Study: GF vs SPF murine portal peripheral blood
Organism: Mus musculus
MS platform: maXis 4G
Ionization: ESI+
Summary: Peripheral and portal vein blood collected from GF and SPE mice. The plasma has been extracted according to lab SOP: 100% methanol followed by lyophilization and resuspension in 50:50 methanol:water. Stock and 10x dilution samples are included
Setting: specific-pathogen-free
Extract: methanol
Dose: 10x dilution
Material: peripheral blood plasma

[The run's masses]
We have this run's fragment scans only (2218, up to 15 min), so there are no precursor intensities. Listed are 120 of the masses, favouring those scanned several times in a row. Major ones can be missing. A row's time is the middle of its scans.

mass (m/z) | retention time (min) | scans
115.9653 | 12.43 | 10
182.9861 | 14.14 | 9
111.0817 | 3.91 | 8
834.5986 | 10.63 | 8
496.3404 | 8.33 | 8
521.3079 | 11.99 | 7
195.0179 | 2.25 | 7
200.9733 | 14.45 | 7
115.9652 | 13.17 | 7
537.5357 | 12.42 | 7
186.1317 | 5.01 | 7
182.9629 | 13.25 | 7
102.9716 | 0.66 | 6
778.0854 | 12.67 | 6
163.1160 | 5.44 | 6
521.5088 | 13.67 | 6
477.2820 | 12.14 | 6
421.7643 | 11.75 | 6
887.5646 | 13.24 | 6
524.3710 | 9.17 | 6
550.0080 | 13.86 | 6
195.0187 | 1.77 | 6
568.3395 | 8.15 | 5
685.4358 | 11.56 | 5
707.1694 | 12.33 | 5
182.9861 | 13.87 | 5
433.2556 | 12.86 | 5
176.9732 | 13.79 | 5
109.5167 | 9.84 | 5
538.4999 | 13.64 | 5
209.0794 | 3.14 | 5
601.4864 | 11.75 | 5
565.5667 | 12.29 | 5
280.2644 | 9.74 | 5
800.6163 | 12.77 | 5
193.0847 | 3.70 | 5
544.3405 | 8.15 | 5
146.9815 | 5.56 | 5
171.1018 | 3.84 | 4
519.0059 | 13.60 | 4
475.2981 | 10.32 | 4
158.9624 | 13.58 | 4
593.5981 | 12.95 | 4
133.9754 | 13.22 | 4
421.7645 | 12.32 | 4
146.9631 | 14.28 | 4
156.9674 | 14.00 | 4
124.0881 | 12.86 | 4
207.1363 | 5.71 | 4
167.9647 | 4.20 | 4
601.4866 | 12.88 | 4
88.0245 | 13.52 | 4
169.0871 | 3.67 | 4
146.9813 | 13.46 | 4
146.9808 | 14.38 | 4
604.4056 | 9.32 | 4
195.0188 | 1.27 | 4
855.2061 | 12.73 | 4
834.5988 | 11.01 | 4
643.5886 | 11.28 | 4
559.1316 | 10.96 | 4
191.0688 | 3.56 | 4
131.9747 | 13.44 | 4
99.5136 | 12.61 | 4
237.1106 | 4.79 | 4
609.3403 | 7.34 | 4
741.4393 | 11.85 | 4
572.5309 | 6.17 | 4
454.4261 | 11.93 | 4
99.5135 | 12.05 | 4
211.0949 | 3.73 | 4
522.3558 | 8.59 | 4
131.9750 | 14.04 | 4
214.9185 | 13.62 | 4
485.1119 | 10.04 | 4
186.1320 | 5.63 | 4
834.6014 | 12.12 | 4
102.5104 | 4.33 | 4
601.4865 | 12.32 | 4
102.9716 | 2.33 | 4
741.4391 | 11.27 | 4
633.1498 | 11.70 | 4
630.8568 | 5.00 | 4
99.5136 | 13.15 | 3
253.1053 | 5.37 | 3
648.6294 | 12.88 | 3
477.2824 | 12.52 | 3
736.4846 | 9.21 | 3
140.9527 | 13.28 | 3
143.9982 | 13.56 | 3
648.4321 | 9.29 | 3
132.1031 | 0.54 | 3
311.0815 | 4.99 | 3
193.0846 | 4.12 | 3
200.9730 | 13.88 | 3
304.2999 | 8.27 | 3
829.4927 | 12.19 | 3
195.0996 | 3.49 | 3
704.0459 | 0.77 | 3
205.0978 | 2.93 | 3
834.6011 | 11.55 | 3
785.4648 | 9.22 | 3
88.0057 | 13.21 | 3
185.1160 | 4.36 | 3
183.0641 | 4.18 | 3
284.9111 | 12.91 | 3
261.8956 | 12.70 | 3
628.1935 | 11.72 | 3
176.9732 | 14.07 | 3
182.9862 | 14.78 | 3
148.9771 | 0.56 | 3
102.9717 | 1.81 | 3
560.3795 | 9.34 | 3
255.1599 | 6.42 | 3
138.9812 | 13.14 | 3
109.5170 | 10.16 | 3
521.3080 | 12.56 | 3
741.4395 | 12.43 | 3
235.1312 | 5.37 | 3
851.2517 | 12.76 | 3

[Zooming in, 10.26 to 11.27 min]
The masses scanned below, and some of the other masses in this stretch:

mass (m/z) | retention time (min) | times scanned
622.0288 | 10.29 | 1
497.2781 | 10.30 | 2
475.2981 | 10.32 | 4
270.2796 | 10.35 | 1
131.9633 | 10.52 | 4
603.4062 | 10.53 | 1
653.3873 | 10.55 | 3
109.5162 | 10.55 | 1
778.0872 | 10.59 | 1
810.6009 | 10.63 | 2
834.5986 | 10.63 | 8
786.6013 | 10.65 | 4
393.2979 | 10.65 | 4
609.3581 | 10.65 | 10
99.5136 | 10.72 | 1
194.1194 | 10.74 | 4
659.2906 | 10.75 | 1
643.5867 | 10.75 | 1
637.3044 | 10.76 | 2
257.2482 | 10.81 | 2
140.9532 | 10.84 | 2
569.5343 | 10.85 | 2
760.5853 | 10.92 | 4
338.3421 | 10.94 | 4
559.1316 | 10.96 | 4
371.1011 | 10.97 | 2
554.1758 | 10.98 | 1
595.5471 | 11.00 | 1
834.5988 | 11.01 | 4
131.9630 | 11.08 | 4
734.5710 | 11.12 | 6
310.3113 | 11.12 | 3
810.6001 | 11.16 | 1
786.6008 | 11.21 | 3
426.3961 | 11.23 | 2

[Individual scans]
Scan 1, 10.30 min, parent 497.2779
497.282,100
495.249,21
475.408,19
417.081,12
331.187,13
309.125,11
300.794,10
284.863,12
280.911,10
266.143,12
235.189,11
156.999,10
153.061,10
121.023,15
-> Ion formula probably C28H43NaO4P+. Another ion of the same compound would help confirm this.

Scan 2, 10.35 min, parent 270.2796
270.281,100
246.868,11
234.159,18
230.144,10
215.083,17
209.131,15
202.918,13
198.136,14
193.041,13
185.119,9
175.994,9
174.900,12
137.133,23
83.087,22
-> Ion formula probably C17H36NO+.

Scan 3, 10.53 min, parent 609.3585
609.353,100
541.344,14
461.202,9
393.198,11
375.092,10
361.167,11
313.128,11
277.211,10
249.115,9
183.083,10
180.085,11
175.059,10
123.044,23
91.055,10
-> Formula: undetermined. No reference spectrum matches.

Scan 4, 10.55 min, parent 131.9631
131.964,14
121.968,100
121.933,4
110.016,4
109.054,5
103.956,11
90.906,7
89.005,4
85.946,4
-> Likely inorganic or metal-containing ion.

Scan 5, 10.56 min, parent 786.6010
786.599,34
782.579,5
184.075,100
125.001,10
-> Ion formula C44H85NO8P+; adduct and structure open. Class: Glycerophospholipids.
Annotated peaks: 786.599: C44H85NO8P+ (precursor) | 184.075: C5H15NO4P+ | 125.001: C2H6O4P+

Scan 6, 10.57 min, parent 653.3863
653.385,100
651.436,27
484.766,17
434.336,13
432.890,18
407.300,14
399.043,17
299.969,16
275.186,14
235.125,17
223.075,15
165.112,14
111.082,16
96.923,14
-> Formula: undetermined. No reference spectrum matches.

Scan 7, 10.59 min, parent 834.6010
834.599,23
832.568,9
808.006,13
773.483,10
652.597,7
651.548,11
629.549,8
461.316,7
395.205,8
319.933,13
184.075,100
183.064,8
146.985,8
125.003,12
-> Likely the lipid PC 40:6 (C48H84NO8P, [M+H]+).
Annotated peaks: 834.599: C48H85NO8P+ (precursor) | 395.205: C28H27O2+ | 184.075: C5H15NO4P+ | 146.985: C4H4O4P+

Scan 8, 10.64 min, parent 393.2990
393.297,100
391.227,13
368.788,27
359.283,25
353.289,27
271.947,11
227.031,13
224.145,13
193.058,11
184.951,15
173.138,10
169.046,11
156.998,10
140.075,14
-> Ion formula probably C22H42NaO4+. Another ion of the same compound would help confirm this. Much of the strong signal is not assigned to this ion.

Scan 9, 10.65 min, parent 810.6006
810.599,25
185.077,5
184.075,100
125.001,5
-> Level 3: PC 38:4 | C46H84NO8P | [M+H]+.
Annotated peaks: 810.599: C46H85NO8P+ (precursor) | 184.075: C5H15NO4P+ | 125.001: C2H6O4P+

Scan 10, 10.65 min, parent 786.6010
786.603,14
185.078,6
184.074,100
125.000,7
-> [M+H]+ of PC 36:2, C44H84NO8P (rule-based lipid annotation).
Annotated peaks: 786.603: C44H85NO8P+ (precursor) | 184.074: C5H15NO4P+ | 125.000: C2H6O4P+

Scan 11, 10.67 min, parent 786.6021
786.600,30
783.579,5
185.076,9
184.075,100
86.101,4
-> PC 36:2, C44H84NO8P, [M+H]+; phosphatidylcholine by its class-specific fragments.
Annotated peaks: 786.600: C44H85NO8P+ (precursor) | 184.075: C5H15NO4P+

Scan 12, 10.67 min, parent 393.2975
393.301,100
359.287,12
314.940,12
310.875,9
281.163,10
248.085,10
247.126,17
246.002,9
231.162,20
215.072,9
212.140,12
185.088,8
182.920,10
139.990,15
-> Ion formula probably C22H42NaO4+. Another ion of the same compound would help confirm this.

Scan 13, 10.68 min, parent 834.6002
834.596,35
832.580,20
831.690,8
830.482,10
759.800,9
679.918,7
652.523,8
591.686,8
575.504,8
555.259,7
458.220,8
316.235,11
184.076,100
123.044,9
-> [M+H]+ of PC 40:6, C48H84NO8P (rule-based lipid annotation).
Annotated peaks: 575.504: C37H67O4+ | 123.044: C7H7O2+

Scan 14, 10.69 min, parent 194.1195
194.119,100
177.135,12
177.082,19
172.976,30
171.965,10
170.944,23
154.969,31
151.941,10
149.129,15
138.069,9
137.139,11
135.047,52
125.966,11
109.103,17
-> Neutral losses: C3H9N to 135.047. Formula: undetermined. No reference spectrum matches.

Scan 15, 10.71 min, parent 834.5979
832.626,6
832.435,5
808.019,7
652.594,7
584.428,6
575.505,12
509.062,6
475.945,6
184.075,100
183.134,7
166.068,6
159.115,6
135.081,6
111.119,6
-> Lipid: PC 40:6 (C48H84NO8P, [M+H]+).
Annotated peaks: 652.594: C40H78NO5+ | 584.428: C36H59NO3P+ | 575.505: C37H67O4+ | 184.075: C5H15NO4P+ | 135.081: C9H11O+

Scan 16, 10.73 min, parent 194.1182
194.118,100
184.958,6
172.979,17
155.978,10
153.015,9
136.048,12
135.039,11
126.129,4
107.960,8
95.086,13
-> Formula: undetermined. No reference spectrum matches.

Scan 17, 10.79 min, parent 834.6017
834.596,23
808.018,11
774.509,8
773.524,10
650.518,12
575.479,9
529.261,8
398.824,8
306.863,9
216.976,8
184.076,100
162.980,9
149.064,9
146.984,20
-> Likely the lipid PC 40:6 (C48H84NO8P, [M+H]+).
Annotated peaks: 834.596: C48H85NO8P+ (precursor) | 184.076: C12H10NO+ | 162.980: C4H4O5P+

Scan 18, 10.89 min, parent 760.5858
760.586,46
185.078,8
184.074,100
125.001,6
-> [M+H]+ of PC 34:1, C42H82NO8P (rule-based lipid annotation).
Annotated peaks: 760.586: C42H83NO8P+ (precursor) | 184.074: C5H15NO4P+ | 125.001: C2H6O4P+

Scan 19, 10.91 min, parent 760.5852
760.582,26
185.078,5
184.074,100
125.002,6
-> Level 3: PC 34:1 | C42H82NO8P | [M+H]+.
Annotated peaks: 760.582: C42H83NO8P+ (precursor) | 184.074: C5H15NO4P+

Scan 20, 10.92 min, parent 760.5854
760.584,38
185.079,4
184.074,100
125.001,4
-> [M+H]+ of PC 34:1, C42H82NO8P (rule-based lipid annotation).
Annotated peaks: 760.584: C42H83NO8P+ (precursor) | 184.074: C5H15NO4P+ | 125.001: C2H6O4P+

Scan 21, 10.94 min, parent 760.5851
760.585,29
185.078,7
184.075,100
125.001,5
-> Lipid: PC 34:1 (C42H82NO8P, [M+H]+).
Annotated peaks: 760.585: C42H83NO8P+ (precursor) | 184.075: C5H15NO4P+ | 125.001: C2H6O4P+

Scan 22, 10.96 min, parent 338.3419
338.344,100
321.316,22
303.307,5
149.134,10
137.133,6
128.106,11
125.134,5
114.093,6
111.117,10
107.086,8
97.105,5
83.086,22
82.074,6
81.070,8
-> Ion formula C22H44NO+; adduct and structure open.

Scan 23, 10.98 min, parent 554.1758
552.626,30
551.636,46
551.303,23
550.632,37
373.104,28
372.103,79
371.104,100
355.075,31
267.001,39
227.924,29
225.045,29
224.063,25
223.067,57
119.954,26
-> Likely siloxane background ion. This scan alone may not settle the call.

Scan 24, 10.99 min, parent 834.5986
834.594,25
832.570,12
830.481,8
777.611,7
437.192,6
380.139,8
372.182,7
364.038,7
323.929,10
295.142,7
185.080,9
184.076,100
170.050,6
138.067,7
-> PC 40:6, C48H84NO8P, [M+H]+; phosphatidylcholine by its class-specific fragments.

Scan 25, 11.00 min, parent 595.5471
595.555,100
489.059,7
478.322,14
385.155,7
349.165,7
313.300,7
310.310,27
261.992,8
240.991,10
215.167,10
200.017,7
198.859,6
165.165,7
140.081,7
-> Formula: undetermined. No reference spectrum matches.

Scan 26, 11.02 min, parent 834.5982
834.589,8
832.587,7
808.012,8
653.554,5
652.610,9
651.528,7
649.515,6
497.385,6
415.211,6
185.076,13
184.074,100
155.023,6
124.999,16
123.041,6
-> [M+H]+ of PC 40:6, C48H84NO8P (rule-based lipid annotation). Only the total of carbons and double bonds is known.
Annotated peaks: 184.074: C5H15NO4P+

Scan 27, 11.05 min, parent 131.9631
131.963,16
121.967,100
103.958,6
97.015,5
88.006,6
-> Likely inorganic or metal-containing ion.

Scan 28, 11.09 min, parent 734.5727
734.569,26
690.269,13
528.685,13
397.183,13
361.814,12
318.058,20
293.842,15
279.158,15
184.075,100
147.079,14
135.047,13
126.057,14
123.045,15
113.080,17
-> phosphatidylcholine; PC 32:0; C40H80NO8P; [M+H]+.
Annotated peaks: 734.569: C40H81NO8P+ (precursor) | 184.075: C5H15NO4P+ | 123.045: C7H7O2+

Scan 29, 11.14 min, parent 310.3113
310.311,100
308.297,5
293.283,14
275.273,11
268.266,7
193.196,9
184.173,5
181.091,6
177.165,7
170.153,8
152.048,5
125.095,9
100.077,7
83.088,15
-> Ion formula C20H40NO+; adduct and structure open. This scan alone may not settle the call.

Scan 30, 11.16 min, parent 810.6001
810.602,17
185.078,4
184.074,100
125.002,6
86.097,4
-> Fragments are those of a phosphatidylcholine. Mass fits PC 38:4, C46H84NO8P, as [M+H]+. Sum composition; the individual chains are not resolved.
Annotated peaks: 810.602: C46H85NO8P+ (precursor) | 184.074: C5H15NO4P+ | 86.097: C5H12N+

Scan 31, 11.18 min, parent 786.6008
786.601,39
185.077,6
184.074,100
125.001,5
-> Level 3: PC 36:2 | C44H84NO8P | [M+H]+.
Annotated peaks: 786.601: C44H85NO8P+ (precursor) | 184.074: C5H15NO4P+ | 125.001: C2H6O4P+

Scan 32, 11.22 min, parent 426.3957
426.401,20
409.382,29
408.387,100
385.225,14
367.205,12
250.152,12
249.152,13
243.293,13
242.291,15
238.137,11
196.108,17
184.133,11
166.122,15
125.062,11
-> Ion formula probably C26H52NO3+.

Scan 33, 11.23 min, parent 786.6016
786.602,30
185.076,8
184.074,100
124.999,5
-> PC 36:2, C44H84NO8P, [M+H]+; phosphatidylcholine by its class-specific fragments. Only the total of carbons and double bonds is known.
Annotated peaks: 786.602: C44H85NO8P+ (precursor) | 184.074: C5H15NO4P+

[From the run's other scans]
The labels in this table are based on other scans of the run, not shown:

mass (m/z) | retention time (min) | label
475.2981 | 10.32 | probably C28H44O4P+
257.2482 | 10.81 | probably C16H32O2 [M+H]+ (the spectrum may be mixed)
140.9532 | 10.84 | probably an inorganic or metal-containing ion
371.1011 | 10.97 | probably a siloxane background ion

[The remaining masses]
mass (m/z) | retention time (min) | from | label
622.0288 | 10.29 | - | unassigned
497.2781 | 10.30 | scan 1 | tentatively C28H43NaO4P+
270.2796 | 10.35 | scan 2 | tentatively C17H36NO+
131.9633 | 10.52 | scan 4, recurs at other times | probably an inorganic or metal-containing ion (perhaps background, or a peak's tail)
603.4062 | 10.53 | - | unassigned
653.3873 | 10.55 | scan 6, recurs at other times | unassigned (perhaps background, or a peak's tail)
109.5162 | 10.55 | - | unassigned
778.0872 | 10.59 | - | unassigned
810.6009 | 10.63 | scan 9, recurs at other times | PC 38:4, C46H84NO8P [M+H]+ (perhaps background, or a peak's tail)
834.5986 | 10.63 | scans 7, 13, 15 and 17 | likely PC 40:6, C48H84NO8P [M+H]+
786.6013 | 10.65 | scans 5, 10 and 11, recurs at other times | PC 36:2, C44H84NO8P [M+H]+ (perhaps background, or a peak's tail)
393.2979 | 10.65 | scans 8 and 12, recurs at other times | tentatively C22H42NaO4+ (the spectrum may be mixed) (perhaps background, or a peak's tail)
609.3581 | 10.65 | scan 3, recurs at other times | unassigned (perhaps background, or a peak's tail)
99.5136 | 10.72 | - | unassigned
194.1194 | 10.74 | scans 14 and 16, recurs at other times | unassigned (perhaps background, or a peak's tail)
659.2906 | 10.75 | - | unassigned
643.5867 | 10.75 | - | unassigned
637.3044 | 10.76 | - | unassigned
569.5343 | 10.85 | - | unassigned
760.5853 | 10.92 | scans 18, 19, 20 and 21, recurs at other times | PC 34:1, C42H82NO8P [M+H]+ (perhaps background, or a peak's tail)
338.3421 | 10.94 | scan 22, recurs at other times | probably C22H44NO+ (perhaps background, or a peak's tail)
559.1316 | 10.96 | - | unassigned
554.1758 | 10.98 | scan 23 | probably a siloxane background ion
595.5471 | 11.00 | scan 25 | unassigned
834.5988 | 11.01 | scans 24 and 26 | PC 40:6, C48H84NO8P [M+H]+
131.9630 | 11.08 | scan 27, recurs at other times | probably an inorganic or metal-containing ion (perhaps background, or a peak's tail)
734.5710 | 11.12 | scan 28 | PC 32:0, C40H80NO8P [M+H]+
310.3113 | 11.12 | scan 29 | probably C20H40NO+
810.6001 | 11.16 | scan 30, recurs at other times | PC 38:4, C46H84NO8P [M+H]+ (perhaps background, or a peak's tail)
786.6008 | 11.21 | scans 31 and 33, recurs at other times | PC 36:2, C44H84NO8P [M+H]+ (perhaps background, or a peak's tail)
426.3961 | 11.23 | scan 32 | tentatively C26H52NO3+